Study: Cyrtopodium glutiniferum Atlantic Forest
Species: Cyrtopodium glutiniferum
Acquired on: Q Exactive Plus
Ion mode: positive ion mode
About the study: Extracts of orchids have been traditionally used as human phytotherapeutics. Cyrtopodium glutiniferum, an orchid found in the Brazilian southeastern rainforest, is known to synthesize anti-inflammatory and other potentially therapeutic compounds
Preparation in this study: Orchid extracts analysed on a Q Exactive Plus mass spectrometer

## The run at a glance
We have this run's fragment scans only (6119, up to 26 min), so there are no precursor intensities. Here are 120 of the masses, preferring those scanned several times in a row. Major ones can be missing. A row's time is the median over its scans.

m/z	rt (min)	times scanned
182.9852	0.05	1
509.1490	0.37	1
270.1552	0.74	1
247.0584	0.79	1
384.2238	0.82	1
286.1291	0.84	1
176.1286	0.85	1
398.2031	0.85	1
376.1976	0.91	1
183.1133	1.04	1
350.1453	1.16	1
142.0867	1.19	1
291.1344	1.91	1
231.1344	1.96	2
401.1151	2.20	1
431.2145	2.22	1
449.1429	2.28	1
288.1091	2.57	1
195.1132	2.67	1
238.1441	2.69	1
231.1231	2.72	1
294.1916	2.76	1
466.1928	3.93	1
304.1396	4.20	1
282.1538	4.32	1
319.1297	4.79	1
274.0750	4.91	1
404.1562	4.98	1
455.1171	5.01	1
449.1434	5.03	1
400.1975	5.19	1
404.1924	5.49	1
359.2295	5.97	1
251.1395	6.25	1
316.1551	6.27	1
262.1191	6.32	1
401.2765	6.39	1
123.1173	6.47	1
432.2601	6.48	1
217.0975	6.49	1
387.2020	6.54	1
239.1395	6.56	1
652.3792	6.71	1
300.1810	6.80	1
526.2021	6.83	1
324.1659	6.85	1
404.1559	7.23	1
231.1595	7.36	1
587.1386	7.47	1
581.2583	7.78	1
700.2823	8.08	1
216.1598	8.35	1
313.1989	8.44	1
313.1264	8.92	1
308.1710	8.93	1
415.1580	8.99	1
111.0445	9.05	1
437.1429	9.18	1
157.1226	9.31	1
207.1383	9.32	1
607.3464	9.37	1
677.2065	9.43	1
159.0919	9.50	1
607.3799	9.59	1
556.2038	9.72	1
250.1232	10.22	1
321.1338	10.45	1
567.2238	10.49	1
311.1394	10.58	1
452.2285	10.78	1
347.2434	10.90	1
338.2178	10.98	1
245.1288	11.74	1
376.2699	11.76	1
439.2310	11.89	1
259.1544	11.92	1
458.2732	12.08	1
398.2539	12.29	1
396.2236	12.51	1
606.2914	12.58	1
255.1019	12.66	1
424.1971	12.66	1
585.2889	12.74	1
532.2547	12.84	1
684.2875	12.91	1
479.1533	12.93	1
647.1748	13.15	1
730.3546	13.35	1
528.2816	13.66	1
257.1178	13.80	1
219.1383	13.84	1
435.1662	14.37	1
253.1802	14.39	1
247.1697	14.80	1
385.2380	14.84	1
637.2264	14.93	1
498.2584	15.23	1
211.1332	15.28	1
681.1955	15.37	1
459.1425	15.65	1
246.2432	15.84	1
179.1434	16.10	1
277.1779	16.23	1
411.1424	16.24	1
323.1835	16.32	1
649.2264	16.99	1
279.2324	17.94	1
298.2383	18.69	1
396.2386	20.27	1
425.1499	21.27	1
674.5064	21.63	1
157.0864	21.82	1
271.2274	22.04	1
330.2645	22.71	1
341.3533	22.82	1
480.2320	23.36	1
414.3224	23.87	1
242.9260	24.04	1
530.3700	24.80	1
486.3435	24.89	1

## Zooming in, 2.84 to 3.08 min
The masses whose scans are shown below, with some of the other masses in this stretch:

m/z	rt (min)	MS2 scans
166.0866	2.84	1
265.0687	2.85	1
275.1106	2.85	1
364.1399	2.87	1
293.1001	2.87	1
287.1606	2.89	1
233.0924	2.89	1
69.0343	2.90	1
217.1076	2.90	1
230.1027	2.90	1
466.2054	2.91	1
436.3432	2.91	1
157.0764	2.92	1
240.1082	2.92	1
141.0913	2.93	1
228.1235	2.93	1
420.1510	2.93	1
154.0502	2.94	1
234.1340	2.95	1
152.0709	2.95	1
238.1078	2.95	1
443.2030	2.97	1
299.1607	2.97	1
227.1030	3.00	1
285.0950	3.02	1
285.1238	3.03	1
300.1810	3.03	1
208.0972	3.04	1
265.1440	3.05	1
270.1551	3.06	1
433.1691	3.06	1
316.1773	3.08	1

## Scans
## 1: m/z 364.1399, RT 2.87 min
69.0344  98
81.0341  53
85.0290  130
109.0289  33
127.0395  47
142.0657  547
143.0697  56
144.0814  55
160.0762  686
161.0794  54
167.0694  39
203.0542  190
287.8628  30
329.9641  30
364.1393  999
Likely formula C18H21NO7 ([M+H]+, ion C18H22NO7+). Class: Quinolines and derivatives.
Chance of each structure for C18H21NO7 [M+H]+:
CC(=O)OCC1OC(OCc2cnc3ccccc3c2)C(O)C(O)C1O (in silico): 8%
CC(=O)OCC1OC(OCc2ccc3cccnc3c2)C(O)C(O)C1O (in silico): 3%
none of these: 89%

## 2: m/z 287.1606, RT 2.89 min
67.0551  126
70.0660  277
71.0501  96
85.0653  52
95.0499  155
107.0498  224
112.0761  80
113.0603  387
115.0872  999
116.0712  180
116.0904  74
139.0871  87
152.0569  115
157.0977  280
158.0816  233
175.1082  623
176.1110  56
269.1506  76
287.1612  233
Likely formula C13H22N2O5 ([M+H]+, ion C13H23N2O5+). Class: Carboxylic acids and derivatives.
Chance of each structure for C13H22N2O5 [M+H]+:
CC(=O)NC(CCCNC(=O)C=C(C)CCO)C(=O)O (in silico): 16%
CC(=O)CCCC(=O)NCCCC(NC(C)=O)C(=O)O (in silico): 3%
none of these: 81%

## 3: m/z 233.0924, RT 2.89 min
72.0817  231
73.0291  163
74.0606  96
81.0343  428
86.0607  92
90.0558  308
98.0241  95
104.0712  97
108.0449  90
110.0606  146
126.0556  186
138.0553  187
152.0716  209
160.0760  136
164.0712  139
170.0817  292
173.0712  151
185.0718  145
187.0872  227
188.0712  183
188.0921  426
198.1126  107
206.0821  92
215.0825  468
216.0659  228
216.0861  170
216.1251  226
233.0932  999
Likely formula C12H12N2O3 ([M+H]+, ion C12H13N2O3+).

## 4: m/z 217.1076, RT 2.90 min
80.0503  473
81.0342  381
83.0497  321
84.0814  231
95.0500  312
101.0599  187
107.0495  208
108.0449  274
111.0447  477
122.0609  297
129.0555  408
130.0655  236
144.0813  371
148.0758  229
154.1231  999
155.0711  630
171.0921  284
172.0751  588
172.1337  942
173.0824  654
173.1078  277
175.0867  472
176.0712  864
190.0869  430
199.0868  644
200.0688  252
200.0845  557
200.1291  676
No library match. No confident formula. By mass alone: 155.0711 C8H11O3+, 154.1231 C9H16NO+, 129.0555 C6H9O3+, 111.0447 C6H7O2+, 80.0503 C5H6N+.

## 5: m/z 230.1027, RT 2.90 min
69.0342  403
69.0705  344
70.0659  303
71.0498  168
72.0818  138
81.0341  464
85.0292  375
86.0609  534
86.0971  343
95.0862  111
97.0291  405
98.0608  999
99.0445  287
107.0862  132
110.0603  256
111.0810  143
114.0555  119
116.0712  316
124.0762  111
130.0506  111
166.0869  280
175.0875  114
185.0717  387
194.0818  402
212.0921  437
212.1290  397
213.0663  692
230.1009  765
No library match. No confident formula. Precursor loses H2O to 212.0921, 2 H2O to 194.0818, CH2O2 + H2O to 166.0869, C5H8O4 to 98.0608. By mass alone: 98.0608 C5H8NO+, 97.0291 C5H5O2+, 86.0609 C4H8NO+, 81.0341 C5H5O+, 69.0342 C4H5O+.

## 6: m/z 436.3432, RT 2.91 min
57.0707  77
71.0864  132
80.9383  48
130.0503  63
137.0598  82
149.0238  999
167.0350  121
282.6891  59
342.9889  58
Ion formula C26H46NO4+; adduct and structure open. Class: Benzene and substituted derivatives.

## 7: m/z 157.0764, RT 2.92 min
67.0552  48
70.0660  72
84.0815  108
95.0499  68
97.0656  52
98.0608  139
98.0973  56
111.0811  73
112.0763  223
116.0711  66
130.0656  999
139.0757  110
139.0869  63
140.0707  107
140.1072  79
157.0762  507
Likely formula C10H8N2 ([M+H]+, ion C10H9N2+).

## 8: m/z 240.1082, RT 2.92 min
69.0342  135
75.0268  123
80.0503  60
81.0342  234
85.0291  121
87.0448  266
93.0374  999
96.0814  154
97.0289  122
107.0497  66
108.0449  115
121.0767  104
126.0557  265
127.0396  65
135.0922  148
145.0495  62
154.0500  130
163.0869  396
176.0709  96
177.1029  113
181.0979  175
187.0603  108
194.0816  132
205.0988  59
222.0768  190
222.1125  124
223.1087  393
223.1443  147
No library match. No confident formula. By mass alone: 87.0448 C4H7O2+.

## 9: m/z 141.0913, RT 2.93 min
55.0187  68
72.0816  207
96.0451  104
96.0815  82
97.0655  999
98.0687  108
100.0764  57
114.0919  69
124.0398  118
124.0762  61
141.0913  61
Ion formula C8H13O2+; adduct and structure open.

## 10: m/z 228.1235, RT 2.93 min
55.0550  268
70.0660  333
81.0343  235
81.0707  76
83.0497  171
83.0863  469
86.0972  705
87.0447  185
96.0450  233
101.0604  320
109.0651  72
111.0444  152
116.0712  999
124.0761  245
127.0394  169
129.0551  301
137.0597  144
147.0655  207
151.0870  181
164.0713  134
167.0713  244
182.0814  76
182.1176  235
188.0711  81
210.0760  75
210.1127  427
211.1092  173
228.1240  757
Likely formula C11H17NO4 ([M+H]+, ion C11H18NO4+). Class: Carboxylic acids and derivatives.

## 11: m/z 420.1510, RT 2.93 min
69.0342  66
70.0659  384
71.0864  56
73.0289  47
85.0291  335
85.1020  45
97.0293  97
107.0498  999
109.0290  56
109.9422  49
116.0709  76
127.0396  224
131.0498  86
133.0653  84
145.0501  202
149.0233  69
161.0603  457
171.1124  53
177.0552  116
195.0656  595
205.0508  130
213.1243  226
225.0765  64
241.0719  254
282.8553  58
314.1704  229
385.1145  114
Ion formula C17H26NO11+; adduct and structure open.

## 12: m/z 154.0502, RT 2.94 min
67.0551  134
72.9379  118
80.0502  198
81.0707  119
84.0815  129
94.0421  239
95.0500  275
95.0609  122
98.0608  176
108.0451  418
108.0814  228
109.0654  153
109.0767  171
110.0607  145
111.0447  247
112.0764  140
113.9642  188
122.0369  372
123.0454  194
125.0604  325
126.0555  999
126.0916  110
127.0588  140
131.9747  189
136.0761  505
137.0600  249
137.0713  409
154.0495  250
Likely formula C7H7NO3 ([M+H]+, ion C7H8NO3+).

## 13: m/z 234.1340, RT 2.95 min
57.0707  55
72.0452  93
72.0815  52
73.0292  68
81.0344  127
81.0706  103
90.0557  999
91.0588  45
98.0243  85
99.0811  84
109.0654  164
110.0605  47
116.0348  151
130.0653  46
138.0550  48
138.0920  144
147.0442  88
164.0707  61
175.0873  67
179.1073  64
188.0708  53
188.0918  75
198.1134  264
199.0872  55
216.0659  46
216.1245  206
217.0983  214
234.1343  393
Likely formula C10H19NO5 ([M+H]+, ion C10H20NO5+).
Chance of each structure for C10H19NO5 [M+H]+:
CC(O)C(C)(C)C(O)C(=O)NCCC(=O)O: 20%
CCC(C)(CO)C(O)C(=O)NCCC(=O)O (in silico): 10%
CC(C)(CCO)C(O)C(=O)NCCC(=O)O: 3%
none of these: 67%

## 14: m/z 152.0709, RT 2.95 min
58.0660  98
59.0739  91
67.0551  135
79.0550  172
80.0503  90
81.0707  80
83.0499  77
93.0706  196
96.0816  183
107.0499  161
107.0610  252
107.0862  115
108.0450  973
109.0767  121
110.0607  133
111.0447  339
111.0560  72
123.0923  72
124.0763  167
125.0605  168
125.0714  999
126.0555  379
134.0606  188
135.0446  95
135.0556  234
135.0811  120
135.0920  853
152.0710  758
Ion formula C8H10NO2+; adduct and structure open.

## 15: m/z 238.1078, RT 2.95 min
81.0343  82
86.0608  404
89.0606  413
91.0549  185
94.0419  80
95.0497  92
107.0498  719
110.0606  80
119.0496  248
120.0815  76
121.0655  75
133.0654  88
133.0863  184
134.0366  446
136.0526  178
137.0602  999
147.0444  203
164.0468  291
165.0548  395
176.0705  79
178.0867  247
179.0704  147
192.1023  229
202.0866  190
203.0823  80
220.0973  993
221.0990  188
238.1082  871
Likely formula C12H15NO4 ([M+H]+, ion C12H16NO4+).

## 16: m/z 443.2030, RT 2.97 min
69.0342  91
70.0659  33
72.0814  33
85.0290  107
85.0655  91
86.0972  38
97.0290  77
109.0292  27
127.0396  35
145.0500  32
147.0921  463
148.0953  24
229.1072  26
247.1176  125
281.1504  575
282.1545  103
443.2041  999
Best ion formula, uncertain: C20H31N2O9+.

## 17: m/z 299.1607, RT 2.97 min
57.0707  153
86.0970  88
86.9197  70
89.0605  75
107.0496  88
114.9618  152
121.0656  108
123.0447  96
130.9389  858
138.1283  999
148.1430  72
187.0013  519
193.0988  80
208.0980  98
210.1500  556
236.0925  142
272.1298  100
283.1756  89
Best ion formula, uncertain: C14H23N2O5+.
Chance of each structure:
CC(C)C(NC(Cc1ccc(O)cc1)C(=O)O)C(=O)O as [M+NH4]+: 16%
O=C(O)CC(NC(=O)C1CCC2CCCCC2N1)C(=O)O as [M+H]+: 4%
none of these: 80%

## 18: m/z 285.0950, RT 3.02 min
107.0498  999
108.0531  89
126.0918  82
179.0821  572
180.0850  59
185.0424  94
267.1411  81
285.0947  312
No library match. No confident formula. By mass alone: 126.0918 C7H12NO+, 107.0498 C7H7O+.

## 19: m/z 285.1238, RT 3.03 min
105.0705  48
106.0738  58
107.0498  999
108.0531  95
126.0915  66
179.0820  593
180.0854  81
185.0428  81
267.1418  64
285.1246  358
Ion formula C16H17N2O3+; adduct and structure open.

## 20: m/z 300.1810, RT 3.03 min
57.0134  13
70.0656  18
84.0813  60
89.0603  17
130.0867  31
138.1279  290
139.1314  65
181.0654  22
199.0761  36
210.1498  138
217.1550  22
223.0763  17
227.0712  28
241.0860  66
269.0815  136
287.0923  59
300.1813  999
Best ion formula, uncertain: C15H26NO5+.

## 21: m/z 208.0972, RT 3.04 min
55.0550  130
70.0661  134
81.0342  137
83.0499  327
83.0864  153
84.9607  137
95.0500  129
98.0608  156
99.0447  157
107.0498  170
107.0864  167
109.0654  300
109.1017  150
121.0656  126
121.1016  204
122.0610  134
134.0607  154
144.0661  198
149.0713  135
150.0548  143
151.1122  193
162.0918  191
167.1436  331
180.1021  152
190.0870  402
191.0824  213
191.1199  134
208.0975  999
Ion formula C11H14NO3+; adduct and structure open.

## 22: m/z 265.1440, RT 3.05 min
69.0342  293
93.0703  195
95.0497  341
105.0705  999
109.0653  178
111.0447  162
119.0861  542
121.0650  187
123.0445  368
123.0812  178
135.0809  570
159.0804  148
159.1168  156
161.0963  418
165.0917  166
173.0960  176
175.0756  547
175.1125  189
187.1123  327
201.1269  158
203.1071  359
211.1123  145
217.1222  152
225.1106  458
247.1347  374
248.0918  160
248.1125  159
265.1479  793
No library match. No confident formula. Precursor loses H2O to 247.1347, 3 H2O to 211.1123, C6H10O4 to 119.0861. By mass alone: 135.0809 C9H11O+, 123.0445 C7H7O2+, 119.0861 C9H11+, 105.0705 C8H9+, 95.0497 C6H7O+.

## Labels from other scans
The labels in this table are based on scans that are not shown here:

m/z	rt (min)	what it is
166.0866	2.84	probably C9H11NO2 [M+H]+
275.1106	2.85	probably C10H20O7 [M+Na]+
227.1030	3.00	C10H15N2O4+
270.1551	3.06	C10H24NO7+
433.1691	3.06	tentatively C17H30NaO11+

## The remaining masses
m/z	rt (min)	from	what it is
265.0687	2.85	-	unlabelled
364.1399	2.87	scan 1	probably C18H21NO7 [M+H]+
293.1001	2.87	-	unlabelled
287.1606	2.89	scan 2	probably C13H22N2O5 [M+H]+
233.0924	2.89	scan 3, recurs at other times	probably C12H12N2O3 [M+H]+ (perhaps background, or a peak's tail)
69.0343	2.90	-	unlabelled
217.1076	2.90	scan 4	unlabelled
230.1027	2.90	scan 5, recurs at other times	unlabelled (perhaps background, or a peak's tail)
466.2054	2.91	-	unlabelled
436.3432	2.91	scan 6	C26H46NO4+
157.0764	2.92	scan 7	probably C10H8N2 [M+H]+
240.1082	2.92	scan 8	unlabelled
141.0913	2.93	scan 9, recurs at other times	C8H13O2+ (perhaps background, or a peak's tail)
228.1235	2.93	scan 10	probably C11H17NO4 [M+H]+
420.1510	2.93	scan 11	C17H26NO11+
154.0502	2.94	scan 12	probably C7H7NO3 [M+H]+
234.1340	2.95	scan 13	probably C10H19NO5 [M+H]+
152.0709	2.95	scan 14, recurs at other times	C8H10NO2+ (perhaps background, or a peak's tail)
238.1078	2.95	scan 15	probably C12H15NO4 [M+H]+
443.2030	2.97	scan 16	tentatively C20H31N2O9+
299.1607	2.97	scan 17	tentatively C14H23N2O5+
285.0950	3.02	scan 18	unlabelled
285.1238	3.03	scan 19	C16H17N2O3+
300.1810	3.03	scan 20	tentatively C15H26NO5+
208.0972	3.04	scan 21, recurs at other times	C11H14NO3+ (perhaps background, or a peak's tail)
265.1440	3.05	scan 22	unlabelled
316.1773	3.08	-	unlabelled